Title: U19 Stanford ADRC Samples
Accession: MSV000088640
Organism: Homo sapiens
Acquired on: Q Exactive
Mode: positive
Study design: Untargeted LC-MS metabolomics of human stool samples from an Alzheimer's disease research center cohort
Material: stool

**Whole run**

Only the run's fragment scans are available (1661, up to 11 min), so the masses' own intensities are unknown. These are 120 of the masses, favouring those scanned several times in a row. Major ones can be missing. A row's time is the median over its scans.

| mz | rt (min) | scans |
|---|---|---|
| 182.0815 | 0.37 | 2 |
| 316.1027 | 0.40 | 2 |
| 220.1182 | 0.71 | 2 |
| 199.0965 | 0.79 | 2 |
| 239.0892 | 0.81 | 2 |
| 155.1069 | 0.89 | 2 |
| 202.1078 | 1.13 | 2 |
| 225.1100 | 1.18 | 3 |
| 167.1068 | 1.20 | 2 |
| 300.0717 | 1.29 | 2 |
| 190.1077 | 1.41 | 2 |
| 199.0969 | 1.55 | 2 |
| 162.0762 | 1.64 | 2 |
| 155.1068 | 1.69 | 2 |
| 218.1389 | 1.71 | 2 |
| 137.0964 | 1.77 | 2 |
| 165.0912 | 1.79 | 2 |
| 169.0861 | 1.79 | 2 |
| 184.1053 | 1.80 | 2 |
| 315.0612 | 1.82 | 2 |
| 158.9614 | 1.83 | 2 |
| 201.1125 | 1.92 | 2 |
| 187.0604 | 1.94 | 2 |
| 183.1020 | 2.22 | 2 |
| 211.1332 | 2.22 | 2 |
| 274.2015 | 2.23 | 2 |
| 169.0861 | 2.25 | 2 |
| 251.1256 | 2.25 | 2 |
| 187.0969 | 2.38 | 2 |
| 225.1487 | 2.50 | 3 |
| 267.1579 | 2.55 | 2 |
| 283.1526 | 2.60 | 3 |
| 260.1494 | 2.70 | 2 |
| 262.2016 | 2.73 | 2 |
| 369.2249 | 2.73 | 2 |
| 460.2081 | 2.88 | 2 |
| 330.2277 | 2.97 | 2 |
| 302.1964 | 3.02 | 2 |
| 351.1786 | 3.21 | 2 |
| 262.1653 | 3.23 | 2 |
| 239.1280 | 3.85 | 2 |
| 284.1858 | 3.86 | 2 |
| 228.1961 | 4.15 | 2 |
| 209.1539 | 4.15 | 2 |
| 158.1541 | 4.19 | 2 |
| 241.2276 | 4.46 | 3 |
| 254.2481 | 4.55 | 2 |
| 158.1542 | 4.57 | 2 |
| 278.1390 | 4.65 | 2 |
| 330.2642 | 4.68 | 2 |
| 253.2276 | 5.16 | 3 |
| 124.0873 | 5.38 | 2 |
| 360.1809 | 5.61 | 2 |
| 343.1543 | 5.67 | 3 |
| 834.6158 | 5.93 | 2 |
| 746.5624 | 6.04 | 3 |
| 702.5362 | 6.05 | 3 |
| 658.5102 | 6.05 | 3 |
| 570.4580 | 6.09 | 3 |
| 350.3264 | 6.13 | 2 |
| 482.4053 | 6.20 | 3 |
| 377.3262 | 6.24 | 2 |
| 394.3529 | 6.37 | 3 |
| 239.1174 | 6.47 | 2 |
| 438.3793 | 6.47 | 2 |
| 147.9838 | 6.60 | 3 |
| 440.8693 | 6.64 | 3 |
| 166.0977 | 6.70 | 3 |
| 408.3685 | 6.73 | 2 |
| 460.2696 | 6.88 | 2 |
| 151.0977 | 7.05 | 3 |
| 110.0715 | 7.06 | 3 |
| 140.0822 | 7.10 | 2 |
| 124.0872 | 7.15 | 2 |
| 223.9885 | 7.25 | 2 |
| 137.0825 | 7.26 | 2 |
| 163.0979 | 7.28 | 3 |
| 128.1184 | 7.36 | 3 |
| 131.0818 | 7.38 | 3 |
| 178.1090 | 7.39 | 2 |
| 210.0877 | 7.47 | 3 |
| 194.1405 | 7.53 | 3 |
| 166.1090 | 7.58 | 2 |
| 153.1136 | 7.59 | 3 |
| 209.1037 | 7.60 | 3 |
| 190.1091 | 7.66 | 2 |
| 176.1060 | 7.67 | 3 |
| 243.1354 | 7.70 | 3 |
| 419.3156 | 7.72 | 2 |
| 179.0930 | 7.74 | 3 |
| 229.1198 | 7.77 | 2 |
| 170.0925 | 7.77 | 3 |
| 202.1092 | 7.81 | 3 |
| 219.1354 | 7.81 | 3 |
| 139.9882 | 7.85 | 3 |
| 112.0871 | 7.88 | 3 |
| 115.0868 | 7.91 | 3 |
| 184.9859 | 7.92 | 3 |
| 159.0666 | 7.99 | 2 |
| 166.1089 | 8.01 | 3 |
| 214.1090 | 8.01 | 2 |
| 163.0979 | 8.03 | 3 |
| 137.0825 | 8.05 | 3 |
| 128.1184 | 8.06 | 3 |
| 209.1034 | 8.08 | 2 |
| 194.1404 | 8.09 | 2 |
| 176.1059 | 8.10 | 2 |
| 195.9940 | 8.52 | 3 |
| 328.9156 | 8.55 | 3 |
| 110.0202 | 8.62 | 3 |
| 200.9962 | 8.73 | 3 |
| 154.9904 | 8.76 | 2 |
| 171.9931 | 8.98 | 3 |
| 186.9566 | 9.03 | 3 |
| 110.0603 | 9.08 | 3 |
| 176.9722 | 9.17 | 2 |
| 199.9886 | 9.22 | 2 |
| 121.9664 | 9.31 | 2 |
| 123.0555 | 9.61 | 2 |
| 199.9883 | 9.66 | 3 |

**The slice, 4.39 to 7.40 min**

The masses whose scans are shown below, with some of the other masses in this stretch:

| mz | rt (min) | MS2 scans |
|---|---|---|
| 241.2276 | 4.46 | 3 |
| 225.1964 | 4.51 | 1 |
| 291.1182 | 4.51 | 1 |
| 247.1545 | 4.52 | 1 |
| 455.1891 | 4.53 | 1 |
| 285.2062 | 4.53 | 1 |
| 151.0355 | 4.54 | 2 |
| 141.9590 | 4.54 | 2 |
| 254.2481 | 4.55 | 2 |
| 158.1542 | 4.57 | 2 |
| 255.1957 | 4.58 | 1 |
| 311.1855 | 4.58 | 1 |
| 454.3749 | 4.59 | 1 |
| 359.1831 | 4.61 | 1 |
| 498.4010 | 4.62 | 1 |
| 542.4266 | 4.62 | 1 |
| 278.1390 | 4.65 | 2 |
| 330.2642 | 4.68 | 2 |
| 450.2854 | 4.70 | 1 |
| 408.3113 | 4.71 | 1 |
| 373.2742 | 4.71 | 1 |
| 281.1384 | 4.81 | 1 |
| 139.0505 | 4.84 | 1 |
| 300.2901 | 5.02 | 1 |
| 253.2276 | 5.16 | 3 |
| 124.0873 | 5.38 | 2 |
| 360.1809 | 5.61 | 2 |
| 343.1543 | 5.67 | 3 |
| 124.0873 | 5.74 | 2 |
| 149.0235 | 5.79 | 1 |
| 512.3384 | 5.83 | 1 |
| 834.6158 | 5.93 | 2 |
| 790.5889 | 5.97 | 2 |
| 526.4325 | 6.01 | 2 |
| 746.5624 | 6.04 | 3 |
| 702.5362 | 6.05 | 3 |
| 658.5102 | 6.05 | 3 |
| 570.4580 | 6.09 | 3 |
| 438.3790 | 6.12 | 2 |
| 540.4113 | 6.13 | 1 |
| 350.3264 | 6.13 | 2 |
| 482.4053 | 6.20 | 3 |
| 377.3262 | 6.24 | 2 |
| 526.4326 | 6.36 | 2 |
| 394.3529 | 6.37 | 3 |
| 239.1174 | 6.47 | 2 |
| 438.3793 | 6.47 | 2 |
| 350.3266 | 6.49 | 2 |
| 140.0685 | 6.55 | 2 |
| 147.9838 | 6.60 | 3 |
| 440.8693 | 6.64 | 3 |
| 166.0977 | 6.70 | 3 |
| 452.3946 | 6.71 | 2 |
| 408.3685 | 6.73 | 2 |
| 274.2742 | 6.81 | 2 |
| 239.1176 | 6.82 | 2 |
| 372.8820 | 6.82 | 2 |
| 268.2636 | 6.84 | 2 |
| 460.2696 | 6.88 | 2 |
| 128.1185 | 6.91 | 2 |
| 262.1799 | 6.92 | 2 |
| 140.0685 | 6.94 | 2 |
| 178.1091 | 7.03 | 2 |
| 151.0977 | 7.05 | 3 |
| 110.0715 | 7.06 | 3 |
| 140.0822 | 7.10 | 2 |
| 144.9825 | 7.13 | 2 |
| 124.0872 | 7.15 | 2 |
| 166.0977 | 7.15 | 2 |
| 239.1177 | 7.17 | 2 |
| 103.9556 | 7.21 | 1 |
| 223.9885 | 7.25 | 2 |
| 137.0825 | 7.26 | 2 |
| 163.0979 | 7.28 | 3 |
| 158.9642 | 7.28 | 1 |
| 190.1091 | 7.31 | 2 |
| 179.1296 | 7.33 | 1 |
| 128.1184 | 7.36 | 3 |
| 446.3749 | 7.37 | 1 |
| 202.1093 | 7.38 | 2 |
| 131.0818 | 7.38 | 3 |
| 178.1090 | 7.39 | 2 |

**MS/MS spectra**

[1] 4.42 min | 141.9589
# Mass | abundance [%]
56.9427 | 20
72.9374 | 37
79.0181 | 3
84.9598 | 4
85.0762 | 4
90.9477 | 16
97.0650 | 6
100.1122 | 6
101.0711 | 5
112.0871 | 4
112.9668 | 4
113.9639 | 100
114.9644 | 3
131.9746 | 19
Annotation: Reads as inorganic or metal-containing ion.

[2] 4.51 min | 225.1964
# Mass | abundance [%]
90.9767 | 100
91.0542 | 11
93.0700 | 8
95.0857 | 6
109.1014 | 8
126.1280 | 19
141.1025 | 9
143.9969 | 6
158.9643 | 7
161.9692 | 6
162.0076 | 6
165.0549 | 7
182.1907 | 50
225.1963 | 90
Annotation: Ion formula probably C13H25N2O+. This spectrum alone may not be enough to confirm it.

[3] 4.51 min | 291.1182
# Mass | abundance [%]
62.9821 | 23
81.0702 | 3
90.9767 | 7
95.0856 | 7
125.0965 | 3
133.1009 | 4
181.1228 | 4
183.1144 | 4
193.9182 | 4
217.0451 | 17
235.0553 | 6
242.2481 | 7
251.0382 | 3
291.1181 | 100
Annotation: Ion formula probably C11H19N2O7+. This spectrum alone may not be enough to confirm it.

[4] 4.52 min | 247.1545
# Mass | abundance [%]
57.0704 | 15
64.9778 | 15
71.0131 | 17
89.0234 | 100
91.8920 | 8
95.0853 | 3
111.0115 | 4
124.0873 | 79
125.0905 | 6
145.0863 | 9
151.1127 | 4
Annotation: [M+H]+ of C12H22O5; best candidate, uncertain: dibutyl (s)-malate, CCCCOC(=O)CC(O)C(=O)OCCCC.
Possible structures for C12H22O5 [M+H]+ (probability):
  0.66 dibutyl (s)-malate, CCCCOC(=O)CC(O)C(=O)OCCCC
  0.34 something else
Annotated peaks:
  m/z 57.0704 C4H9+ (C8H14O5 lost)
  m/z 71.0131 C3H3O2+ (C9H20O3 lost)
  m/z 89.0234 C3H5O3+ (C9H18O2 lost)
  m/z 145.0863 C7H13O3+ (C5H10O2 lost)
  m/z 151.1127 C10H15O+

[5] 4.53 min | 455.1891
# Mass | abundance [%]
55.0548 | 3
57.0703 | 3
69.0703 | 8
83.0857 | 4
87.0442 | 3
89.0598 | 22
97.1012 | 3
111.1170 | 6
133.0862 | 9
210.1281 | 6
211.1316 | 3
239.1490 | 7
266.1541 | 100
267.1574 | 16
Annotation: Fragments with one fitting formula: 133.0862 C6H13O3+, 111.1170 C8H15+, 89.0598 C4H9O2+, 69.0703 C5H9+.

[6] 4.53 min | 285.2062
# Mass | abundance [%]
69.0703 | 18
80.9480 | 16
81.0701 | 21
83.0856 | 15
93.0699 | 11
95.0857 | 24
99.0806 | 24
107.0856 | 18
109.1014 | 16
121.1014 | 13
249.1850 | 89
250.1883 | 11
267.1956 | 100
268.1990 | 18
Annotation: C16H29O4+; most likely C16H28O4 as [M+H]+. No structure assigned.
Annotated peaks:
  m/z 69.0703 C5H9+
  m/z 81.0701 C6H9+
  m/z 83.0856 C6H11+
  m/z 93.0699 C7H9+ (C9H20O4 lost)
  m/z 95.0857 C7H11+ (C9H18O4 lost)
  m/z 99.0806 C6H11O+ (C10H18O3 lost)
  m/z 107.0856 C8H11+ (C8H18O4 lost)
  m/z 109.1014 C8H13+ (C8H16O4 lost)
  m/z 121.1014 C9H13+ (C7H16O4 lost)
  m/z 249.1850 C16H25O2+ (2 H2O lost)
  m/z 267.1956 C16H27O3+ (H2O lost)

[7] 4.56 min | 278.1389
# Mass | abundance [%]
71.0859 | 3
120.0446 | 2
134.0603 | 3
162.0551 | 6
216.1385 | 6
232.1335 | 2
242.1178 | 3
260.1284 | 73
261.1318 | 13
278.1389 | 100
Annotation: C15H20NO4+; most likely C15H19NO4 as [M+H]+. No structure assigned.
Annotated peaks:
  m/z 162.0551 C9H8NO2+ (C6H12O2 lost)
  m/z 216.1385 C14H18NO+ (CH2O3 lost)
  m/z 260.1284 C15H18NO3+ (H2O lost)
  m/z 278.1389 C15H20NO4+ (precursor)

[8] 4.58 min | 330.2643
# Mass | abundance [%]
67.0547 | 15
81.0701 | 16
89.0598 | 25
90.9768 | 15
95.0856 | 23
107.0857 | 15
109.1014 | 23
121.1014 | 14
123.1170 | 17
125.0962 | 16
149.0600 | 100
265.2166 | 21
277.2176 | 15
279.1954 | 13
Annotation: Ion formula probably C18H36NO4+.
Annotated peaks:
  m/z 67.0547 C5H7+
  m/z 81.0701 C6H9+
  m/z 95.0856 C7H11+
  m/z 107.0857 C8H11+
  m/z 109.1014 C8H13+
  m/z 121.1014 C9H13+
  m/z 123.1170 C9H15+
  m/z 125.0962 C8H13O+
  m/z 149.0600 C9H9O2+
  m/z 265.2166 C17H29O2+
  m/z 277.2176 C18H29O2+ (2 H2O + NH3 lost)

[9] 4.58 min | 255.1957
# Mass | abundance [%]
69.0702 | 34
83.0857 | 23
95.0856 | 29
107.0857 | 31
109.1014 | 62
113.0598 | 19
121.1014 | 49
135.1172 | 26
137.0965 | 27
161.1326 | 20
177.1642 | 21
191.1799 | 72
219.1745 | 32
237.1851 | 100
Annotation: C15H27O3+; most likely C15H26O3 as [M+H]+. No structure assigned.
Annotated peaks:
  m/z 69.0702 C5H9+ (C10H18O3 lost)
  m/z 83.0857 C6H11+ (C9H16O3 lost)
  m/z 95.0856 C7H11+ (C8H16O3 lost)
  m/z 107.0857 C8H11+ (C7H16O3 lost)
  m/z 109.1014 C8H13+ (C7H14O3 lost)
  m/z 113.0598 C6H9O2+ (C9H18O lost)
  m/z 121.1014 C9H13+ (C6H14O3 lost)
  m/z 135.1172 C10H15+ (C5H12O3 lost)
  m/z 137.0965 C9H13O+ (C6H14O2 lost)
  m/z 161.1326 C12H17+
  m/z 177.1642 C13H21+ (C2H6O3 lost)
  m/z 191.1799 C14H23+ (CH2O2 + H2O lost)
  m/z 219.1745 C15H23O+ (2 H2O lost)
  m/z 237.1851 C15H25O2+ (H2O lost)

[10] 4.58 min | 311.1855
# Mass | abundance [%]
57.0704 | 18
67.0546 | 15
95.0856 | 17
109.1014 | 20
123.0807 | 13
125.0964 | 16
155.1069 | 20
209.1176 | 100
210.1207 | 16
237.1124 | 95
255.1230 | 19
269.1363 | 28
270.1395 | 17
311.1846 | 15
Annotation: Ion formula probably C17H27O5+.
Annotated peaks:
  m/z 57.0704 C4H9+
  m/z 67.0546 C5H7+
  m/z 95.0856 C7H11+
  m/z 109.1014 C8H13+
  m/z 123.0807 C8H11O+ (C9H16O4 lost)
  m/z 125.0964 C8H13O+ (C9H14O4 lost)
  m/z 155.1069 C9H15O2+ (C8H12O3 lost)
  m/z 209.1176 C12H17O3+ (C5H10O2 lost)
  m/z 237.1124 C13H17O4+ (C4H10O lost)
  m/z 255.1230 C13H19O5+ (C4H8 lost)
  m/z 311.1846 C17H27O5+ (precursor)

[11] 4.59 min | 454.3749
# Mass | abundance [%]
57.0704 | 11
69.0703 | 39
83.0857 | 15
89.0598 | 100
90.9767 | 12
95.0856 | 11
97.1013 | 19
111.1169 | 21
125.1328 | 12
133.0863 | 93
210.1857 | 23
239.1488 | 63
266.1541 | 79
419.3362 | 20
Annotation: The ion is C23H52NO7+.
Annotated peaks:
  m/z 57.0704 C4H9+
  m/z 69.0703 C5H9+
  m/z 83.0857 C6H11+
  m/z 89.0598 C4H9O2+
  m/z 95.0856 C7H11+
  m/z 97.1013 C7H13+
  m/z 111.1169 C8H15+
  m/z 125.1328 C9H17+
  m/z 133.0863 C6H13O3+
  m/z 210.1857 C13H24NO+
  m/z 239.1488 C10H23O6+
  m/z 419.3362 C23H47O6+ (H2O + NH3 lost)

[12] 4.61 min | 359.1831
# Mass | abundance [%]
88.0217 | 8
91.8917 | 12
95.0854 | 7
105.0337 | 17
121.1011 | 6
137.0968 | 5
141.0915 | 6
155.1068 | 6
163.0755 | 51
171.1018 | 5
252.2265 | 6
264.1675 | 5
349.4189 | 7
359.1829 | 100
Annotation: Ion formula probably C19H28NaO5+. This ion alone may not settle the call.
Annotated peaks:
  m/z 95.0854 C7H11+
  m/z 105.0337 C7H5O+
  m/z 121.1011 C9H13+
  m/z 137.0968 C9H13O+
  m/z 141.0915 C8H13O2+
  m/z 155.1068 C9H15O2+
  m/z 163.0755 C10H11O2+ (C9H17NaO3 lost)
  m/z 171.1018 C9H15O3+ (C10H13NaO2 lost)
  m/z 359.1829 C19H28NaO5+ (precursor)

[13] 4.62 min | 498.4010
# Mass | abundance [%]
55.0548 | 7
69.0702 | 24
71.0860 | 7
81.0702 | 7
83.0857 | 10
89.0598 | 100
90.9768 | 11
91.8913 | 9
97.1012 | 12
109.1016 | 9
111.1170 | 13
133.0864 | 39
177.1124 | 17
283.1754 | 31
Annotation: Ion formula probably C25H56NO8+.
Possible structures for C25H52O8 [M+NH4]+ (probability):
  0.09 OCCCCCCCCCCCCCOCCOCCOCCOCCOCCOCCO (in silico)
  0.03 CCCCCCCCCCCC(O)COCCOCCOCCOCCOCCOCCO (in silico)
  0.88 something else
Annotated peaks:
  m/z 55.0548 C4H7+
  m/z 69.0702 C5H9+
  m/z 71.0860 C5H11+
  m/z 81.0702 C6H9+
  m/z 83.0857 C6H11+
  m/z 89.0598 C4H9O2+
  m/z 97.1012 C7H13+
  m/z 109.1016 C8H13+
  m/z 111.1170 C8H15+
  m/z 133.0864 C6H13O3+
  m/z 177.1124 C8H17O4+
  m/z 283.1754 C12H27O7+

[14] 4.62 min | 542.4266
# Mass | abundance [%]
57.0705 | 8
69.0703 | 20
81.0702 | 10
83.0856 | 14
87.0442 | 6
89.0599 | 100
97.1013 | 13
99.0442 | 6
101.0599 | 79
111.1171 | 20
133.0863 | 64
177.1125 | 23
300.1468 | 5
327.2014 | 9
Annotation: C27H60NO9+; most likely C27H56O9 as [M+NH4]+. No structure assigned. A better scan would help confirm this.
Possible structures for C27H56O9 [M+NH4]+ (probability):
  0.07 CCCCCCCCCCCC(O)COCCOCCOCCOCCOCCOCCOCCO (in silico)
  0.04 CCCCCCCCCCCCOCOCCOCCOCCOCCOCCOCCOCCO
  0.89 something else
Annotated peaks:
  m/z 57.0705 C4H9+
  m/z 69.0703 C5H9+
  m/z 81.0702 C6H9+
  m/z 83.0856 C6H11+
  m/z 87.0442 C4H7O2+
  m/z 89.0599 C4H9O2+
  m/z 97.1013 C7H13+
  m/z 99.0442 C5H7O2+
  m/z 101.0599 C5H9O2+
  m/z 111.1171 C8H15+
  m/z 133.0863 C6H13O3+
  m/z 177.1125 C8H17O4+
  m/z 327.2014 C14H31O8+

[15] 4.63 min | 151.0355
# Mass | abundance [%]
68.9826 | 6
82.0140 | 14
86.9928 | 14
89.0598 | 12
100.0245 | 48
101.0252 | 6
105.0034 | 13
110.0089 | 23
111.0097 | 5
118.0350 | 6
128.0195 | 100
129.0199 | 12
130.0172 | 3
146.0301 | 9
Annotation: Probably not a sample metabolite as such: magnesium adduct ion, MgC5H7N2O2+.

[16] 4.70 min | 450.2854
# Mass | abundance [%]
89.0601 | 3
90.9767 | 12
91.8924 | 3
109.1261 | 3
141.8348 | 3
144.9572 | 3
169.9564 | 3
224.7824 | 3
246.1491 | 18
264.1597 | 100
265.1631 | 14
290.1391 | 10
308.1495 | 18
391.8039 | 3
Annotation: Ion formula probably C25H40NO6+.
Annotated peaks:
  m/z 246.1491 C15H20NO2+
  m/z 264.1597 C15H22NO3+ (C10H18O3 lost)
  m/z 290.1391 C16H20NO4+ (C9H20O2 lost)
  m/z 308.1495 C16H22NO5+ (C9H18O lost)

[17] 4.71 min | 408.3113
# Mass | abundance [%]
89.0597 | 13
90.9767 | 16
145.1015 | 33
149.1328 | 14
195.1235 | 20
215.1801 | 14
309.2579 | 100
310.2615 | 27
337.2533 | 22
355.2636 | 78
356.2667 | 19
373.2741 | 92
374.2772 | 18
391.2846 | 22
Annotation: [M+NH4]+ of C24H38O4; best candidate, uncertain: 12-Ketolithocholic acid, CC(CCC(=O)O)C1CCC2C3CCC4CC(O)CCC4(C)C3CC(=O)C12C. Likely class: Steroids and steroid derivatives.
Possible structures for C24H38O4 [M+NH4]+ (probability):
  0.57 12-Ketolithocholic acid, CC(CCC(=O)O)C1CCC2C3CCC4CC(O)CCC4(C)C3CC(=O)C12C
  0.07 7beta-Hydroxy-12-oxo-5beta-cholan-24-oic Acid, CC(CCC(=O)O)C1CCC2C3C(O)CC4CCCCC4(C)C3CC(=O)C12C
  0.06 3a,7k-chenodeoxy-cholic-acid, CC(CCC(=O)O)C1CCC2C3C(=O)CC4CC(O)CCC4(C)C3CCC12C
  0.30 something else
Annotated peaks:
  m/z 145.1015 C11H13+
  m/z 149.1328 C11H17+
  m/z 215.1801 C16H23+ (C8H19NO4 lost)
  m/z 309.2579 C23H33+
  m/z 337.2533 C24H33O+
  m/z 355.2636 C24H35O2+ (2 H2O + NH3 lost)
  m/z 373.2741 C24H37O3+ (H2O + NH3 lost)
  m/z 391.2846 C24H39O4+ (NH3 lost)

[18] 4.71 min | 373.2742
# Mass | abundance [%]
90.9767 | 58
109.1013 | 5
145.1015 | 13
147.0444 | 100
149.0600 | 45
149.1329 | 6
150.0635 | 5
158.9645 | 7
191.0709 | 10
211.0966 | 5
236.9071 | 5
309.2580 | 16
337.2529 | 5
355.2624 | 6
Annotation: Appears at about the same time as scan 17, and the two masses fit one molecule, C24H38O4, as [M+NH4]+ there and [M+H-H2O]+ here. The ion is then C24H37O3+.
Possible structures (probability):
  0.06 CC(CCC(=O)O)C1CCC2C3CCC4CC=CCC4(C)C3CC(=O)C12C as [M+H]+ (in silico)
  0.04 12-Ketolithocholic acid, CC(CCC(=O)O)C1CCC2C3CCC4CC(O)CCC4(C)C3CC(=O)C12C as [M+H-H2O]+
  0.90 something else
Annotated peaks:
  m/z 109.1013 C8H13+
  m/z 145.1015 C11H13+
  m/z 147.0444 C9H7O2+
  m/z 149.0600 C9H9O2+
  m/z 149.1329 C11H17+
  m/z 191.0709 C11H11O3+ (C13H26 lost)
  m/z 309.2580 C23H33+ (CH2O2 + H2O lost)
  m/z 337.2529 C24H33O+ (2 H2O lost)
  m/z 355.2624 C24H35O2+ (H2O lost)

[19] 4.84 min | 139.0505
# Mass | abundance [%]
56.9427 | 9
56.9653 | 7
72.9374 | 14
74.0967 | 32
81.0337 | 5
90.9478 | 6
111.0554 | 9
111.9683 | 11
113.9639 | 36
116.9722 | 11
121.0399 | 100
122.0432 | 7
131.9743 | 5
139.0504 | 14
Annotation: C6H7N2O2+; most likely C6H6N2O2 as [M+H]+. No structure assigned.

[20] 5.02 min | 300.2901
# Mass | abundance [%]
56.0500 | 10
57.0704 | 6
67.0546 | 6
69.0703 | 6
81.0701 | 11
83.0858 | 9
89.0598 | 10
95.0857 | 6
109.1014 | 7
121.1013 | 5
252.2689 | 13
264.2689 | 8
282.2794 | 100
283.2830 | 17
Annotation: C18H38NO2+; most likely C18H37NO2 as [M+H]+. No structure assigned.
Annotated peaks:
  m/z 56.0500 C3H6N+
  m/z 57.0704 C4H9+
  m/z 67.0546 C5H7+
  m/z 69.0703 C5H9+
  m/z 81.0701 C6H9+
  m/z 83.0858 C6H11+
  m/z 95.0857 C7H11+
  m/z 109.1014 C8H13+
  m/z 121.1013 C9H13+
  m/z 252.2689 C17H34N+ (CH4O2 lost)
  m/z 264.2689 C18H34N+ (2 H2O lost)
  m/z 282.2794 C18H36NO+ (H2O lost)

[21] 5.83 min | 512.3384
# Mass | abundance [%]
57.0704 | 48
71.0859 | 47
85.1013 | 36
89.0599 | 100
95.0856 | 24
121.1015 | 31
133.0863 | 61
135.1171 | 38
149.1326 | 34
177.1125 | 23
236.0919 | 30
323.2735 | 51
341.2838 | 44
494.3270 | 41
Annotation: C31H46NO5+; most likely C31H45NO5 as [M+H]+. No structure assigned. A better scan would help confirm this.
Possible structures for C31H45NO5 [M+H]+ (probability):
  0.16 CC(CCC(=O)Nc1ccc(O)c(C(=O)O)c1)C1CCC2C3CCC4CC(O)CCC4(C)C3CCC12C (in silico)
  0.04 CC(CCC(=O)Nc1ccc(O)c(C(=O)O)c1)C1CCC2C3C(O)CC4CCCCC4(C)C3CCC12C
  0.80 something else
Annotated peaks:
  m/z 57.0704 C4H9+
  m/z 71.0859 C5H11+
  m/z 85.1013 C6H13+
  m/z 95.0856 C7H11+
  m/z 121.1015 C9H13+
  m/z 135.1171 C10H15+
  m/z 149.1326 C11H17+
  m/z 236.0919 C12H14NO4+
  m/z 323.2735 C24H35+ (C7H11NO5 lost)
  m/z 341.2838 C24H37O+ (C7H9NO4 lost)
  m/z 494.3270 C31H44NO4+ (H2O lost)

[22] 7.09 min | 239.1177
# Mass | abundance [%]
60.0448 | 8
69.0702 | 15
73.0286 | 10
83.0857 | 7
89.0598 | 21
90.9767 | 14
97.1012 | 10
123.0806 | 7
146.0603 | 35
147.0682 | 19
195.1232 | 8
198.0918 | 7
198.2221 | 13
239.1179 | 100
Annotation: Ion formula probably C15H15N2O+. A better scan would help confirm this.
Annotated peaks:
  m/z 60.0448 C2H6NO+ (C13H9N lost)
  m/z 69.0702 C5H9+ (C10H6N2O lost)
  m/z 123.0806 C8H11O+ (C7H4N2 lost)
  m/z 146.0603 C9H8NO+ (C6H7N lost)
  m/z 147.0682 C9H9NO+•
  m/z 198.0918 C13H12NO+ (C2H3N lost)
  m/z 239.1179 C15H15N2O+ (precursor)

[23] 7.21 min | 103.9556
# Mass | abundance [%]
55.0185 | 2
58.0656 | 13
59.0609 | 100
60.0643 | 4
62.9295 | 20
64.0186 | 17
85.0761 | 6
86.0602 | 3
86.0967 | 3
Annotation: Not annotated.

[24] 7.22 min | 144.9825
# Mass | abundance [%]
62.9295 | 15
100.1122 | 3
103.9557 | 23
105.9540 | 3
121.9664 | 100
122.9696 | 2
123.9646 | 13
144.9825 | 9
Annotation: Reads as inorganic or metal-containing ion.

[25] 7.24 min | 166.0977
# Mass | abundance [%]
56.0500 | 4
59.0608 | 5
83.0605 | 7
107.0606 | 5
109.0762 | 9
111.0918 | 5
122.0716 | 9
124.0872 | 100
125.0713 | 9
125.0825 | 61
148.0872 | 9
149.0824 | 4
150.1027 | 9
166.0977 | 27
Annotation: C8H12N3O+; most likely C8H11N3O as [M+H]+. No structure assigned.
Possible structures for C8H11N3O [M+H]+ (probability):
  0.09 N-(2,5-dimethylpyrimidin-4-yl)acetamide, CC(=O)Nc1nc(C)ncc1C (in silico)
  0.04 CC(=O)Nc1cnc(C)nc1C (in silico)
  0.04 CC(=O)Nc1nc(C)cnc1C (in silico)
  0.83 something else
Annotated peaks:
  m/z 56.0500 C3H6N+ (C5H6N2O lost)
  m/z 59.0608 C2H7N2+ (C6H5NO lost)
  m/z 83.0605 C4H7N2+ (C4H5NO lost)
  m/z 107.0606 C6H7N2+ (C2H5NO lost)
  m/z 109.0762 C6H9N2+ (C2H3NO lost)
  m/z 111.0918 C6H11N2+ (C2HNO lost)
  m/z 122.0716 C6H8N3+ (C2H4O lost)
  m/z 124.0872 C6H10N3+ (C2H2O lost)
  m/z 125.0713 C6H9N2O+ (C2H3N lost)
  m/z 148.0872 C8H10N3+ (H2O lost)
  m/z 166.0977 C8H12N3O+ (precursor)

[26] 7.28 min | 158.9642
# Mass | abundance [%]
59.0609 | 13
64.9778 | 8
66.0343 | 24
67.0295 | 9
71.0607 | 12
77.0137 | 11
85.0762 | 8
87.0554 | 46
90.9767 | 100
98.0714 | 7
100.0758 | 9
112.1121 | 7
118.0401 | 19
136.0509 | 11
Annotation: Unassigned.

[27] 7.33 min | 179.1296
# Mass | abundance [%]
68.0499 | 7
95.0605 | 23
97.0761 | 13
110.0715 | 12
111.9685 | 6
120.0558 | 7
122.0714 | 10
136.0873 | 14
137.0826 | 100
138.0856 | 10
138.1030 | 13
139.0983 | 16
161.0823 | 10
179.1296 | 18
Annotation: C9H15N4+; most likely C9H14N4 as [M+H]+. No structure assigned.
Annotated peaks:
  m/z 68.0499 C4H6N+ (C5H9N3 lost)
  m/z 95.0605 C5H7N2+ (C4H8N2 lost)
  m/z 97.0761 C5H9N2+ (C4H6N2 lost)
  m/z 110.0715 C5H8N3+ (C4H7N lost)
  m/z 120.0558 C6H6N3+ (C3H9N lost)
  m/z 122.0714 C6H8N3+ (C3H7N lost)
  m/z 136.0873 C7H10N3+ (C2H5N lost)
  m/z 137.0826 C6H9N4+ (C3H6 lost)
  m/z 138.1030 C7H12N3+ (C2H3N lost)
  m/z 139.0983 C6H11N4+ (C3H4 lost)
  m/z 179.1296 C9H15N4+ (precursor)

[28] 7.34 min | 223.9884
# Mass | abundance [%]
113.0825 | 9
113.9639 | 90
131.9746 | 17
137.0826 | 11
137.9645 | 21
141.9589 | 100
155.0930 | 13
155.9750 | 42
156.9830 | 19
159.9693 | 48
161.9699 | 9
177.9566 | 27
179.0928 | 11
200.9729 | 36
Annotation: Reads as inorganic or metal-containing ion.

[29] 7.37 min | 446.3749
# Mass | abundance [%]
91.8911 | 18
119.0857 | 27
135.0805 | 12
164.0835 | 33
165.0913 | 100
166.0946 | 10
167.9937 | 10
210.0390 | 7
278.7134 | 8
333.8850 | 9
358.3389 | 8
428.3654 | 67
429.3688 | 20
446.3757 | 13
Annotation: Tentative formulas, best first: C27H48N3O2+ 0.80; C25H53NO3P+ 0.11. The first would be C27H47N3O2 as [M+H]+. Under C27H48N3O2+: assigned ions: 428.3654 C27H46N3O+, 165.0913 C10H13O2+, 135.0805 C9H11O+, 119.0857 C9H11+. Precursor loses H2O to 428.3654.

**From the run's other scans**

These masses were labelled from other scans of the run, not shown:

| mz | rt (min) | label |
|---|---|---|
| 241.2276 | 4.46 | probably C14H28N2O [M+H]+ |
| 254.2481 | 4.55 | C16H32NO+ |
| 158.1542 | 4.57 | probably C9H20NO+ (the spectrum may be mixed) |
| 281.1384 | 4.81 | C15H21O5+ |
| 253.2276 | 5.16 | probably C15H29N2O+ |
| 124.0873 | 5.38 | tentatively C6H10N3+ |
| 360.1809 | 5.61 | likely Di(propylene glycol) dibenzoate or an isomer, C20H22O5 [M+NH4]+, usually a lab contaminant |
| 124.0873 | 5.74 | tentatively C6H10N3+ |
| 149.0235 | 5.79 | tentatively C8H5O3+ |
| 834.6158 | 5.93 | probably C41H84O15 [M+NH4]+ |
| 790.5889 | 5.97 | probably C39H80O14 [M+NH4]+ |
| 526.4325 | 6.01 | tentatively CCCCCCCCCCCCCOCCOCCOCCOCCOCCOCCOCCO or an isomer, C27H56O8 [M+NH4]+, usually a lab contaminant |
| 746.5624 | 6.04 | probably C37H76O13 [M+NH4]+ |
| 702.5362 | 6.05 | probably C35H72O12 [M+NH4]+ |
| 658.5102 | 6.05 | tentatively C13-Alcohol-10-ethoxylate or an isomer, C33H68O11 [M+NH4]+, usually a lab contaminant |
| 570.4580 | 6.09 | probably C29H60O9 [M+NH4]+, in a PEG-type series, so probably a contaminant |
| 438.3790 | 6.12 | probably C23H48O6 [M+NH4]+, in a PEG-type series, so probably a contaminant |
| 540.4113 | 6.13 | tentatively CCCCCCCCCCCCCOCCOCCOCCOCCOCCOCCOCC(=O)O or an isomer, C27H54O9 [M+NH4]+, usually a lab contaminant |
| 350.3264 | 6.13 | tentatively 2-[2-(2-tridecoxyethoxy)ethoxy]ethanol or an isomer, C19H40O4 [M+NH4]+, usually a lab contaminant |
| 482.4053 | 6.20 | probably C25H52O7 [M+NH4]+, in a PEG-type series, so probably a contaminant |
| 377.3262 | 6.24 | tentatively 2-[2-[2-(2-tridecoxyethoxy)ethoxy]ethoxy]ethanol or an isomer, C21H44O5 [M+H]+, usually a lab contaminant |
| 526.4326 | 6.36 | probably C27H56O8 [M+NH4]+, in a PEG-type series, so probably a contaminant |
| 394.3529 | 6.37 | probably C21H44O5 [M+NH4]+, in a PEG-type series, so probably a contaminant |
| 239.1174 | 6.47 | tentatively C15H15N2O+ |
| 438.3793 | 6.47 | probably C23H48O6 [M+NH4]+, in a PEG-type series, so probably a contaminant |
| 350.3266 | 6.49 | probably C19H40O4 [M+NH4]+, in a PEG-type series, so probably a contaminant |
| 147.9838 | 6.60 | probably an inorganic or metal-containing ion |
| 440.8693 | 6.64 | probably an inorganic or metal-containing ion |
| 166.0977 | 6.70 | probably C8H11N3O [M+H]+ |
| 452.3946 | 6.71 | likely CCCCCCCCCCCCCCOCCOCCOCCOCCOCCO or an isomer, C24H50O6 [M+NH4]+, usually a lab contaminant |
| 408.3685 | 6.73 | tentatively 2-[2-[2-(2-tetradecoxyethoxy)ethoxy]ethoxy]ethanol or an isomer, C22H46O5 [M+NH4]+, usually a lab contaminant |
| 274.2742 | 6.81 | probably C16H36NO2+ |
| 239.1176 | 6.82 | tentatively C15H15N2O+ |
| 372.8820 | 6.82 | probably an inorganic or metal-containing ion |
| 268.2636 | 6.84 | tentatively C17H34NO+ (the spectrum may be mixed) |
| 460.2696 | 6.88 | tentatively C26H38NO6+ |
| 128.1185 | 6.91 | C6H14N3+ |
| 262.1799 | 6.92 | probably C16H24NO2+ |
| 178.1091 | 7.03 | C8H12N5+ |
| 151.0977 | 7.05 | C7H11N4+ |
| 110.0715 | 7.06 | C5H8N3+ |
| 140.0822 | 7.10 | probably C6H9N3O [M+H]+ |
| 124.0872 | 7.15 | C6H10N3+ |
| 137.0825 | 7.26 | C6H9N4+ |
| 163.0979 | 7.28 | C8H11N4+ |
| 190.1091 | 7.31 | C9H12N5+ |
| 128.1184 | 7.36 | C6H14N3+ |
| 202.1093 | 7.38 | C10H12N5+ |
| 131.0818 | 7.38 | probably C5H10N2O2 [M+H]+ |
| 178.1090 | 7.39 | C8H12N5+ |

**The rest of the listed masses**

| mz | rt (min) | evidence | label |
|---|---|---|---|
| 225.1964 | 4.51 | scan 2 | tentatively C13H25N2O+ |
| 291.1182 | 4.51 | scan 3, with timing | tentatively C11H19N2O7+, though it may just be [M+2Na-H]+ of the molecule that gives 247.1545 (tentatively dibutyl (s)-malate), usually a lab contaminant |
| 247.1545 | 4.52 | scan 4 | tentatively dibutyl (s)-malate, C12H22O5 [M+H]+, usually a lab contaminant |
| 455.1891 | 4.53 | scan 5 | unlabelled |
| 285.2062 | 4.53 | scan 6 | probably C16H28O4 [M+H]+ |
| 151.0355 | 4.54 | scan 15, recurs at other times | probably a magnesium adduct ion (perhaps background, or a peak's tail) |
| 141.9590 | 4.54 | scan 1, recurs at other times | probably an inorganic or metal-containing ion (perhaps background, or a peak's tail) |
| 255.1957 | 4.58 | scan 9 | probably C15H26O3 [M+H]+ |
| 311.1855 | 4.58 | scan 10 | tentatively C17H27O5+ |
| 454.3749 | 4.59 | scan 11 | C23H52NO7+ |
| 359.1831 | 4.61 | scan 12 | tentatively C19H28NaO5+ |
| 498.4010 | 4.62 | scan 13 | tentatively C25H56NO8+ |
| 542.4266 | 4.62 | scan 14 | probably C27H56O9 [M+NH4]+ |
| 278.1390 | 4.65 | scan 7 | probably C15H19NO4 [M+H]+ |
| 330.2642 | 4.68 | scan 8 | tentatively C18H36NO4+ |
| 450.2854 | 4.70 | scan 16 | tentatively C25H40NO6+ |
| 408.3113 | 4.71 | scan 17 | tentatively 12-Ketolithocholic acid, C24H38O4 [M+NH4]+ |
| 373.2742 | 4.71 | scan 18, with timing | probably [M+H-H2O]+ of the molecule that gives 408.3113 (tentatively 12-Ketolithocholic acid) |
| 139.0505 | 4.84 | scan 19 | probably C6H6N2O2 [M+H]+ |
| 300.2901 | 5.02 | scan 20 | probably C18H37NO2 [M+H]+ |
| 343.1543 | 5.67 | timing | probably [M+H]+ of the molecule that gives 360.1809 (likely Di(propylene glycol) dibenzoate or an isomer), usually a lab contaminant |
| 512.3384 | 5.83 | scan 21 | probably C31H45NO5 [M+H]+ |
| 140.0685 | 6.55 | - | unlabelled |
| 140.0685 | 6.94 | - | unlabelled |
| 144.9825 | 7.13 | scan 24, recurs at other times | probably an inorganic or metal-containing ion (perhaps background, or a peak's tail) |
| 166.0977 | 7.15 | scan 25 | probably C8H11N3O [M+H]+ |
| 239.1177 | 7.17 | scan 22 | tentatively C15H15N2O+ |
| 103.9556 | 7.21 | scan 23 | unlabelled |
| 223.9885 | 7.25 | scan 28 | probably an inorganic or metal-containing ion |
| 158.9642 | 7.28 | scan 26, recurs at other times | unlabelled (perhaps background, or a peak's tail) |
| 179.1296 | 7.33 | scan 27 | probably C9H14N4 [M+H]+ |
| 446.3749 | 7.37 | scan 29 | unlabelled |

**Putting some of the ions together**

- At 4.71 min, 2 masses probably come from one molecule, tentatively 12-Ketolithocholic acid (C24H38O4): 408.3113 [M+NH4]+ and 373.2742 [M+H-H2O]+.
- At 5.61 min, 2 masses probably come from one molecule, likely Di(propylene glycol) dibenzoate or an isomer (C20H22O5), usually a lab contaminant: 360.1809 [M+NH4]+ and 343.1543 [M+H]+.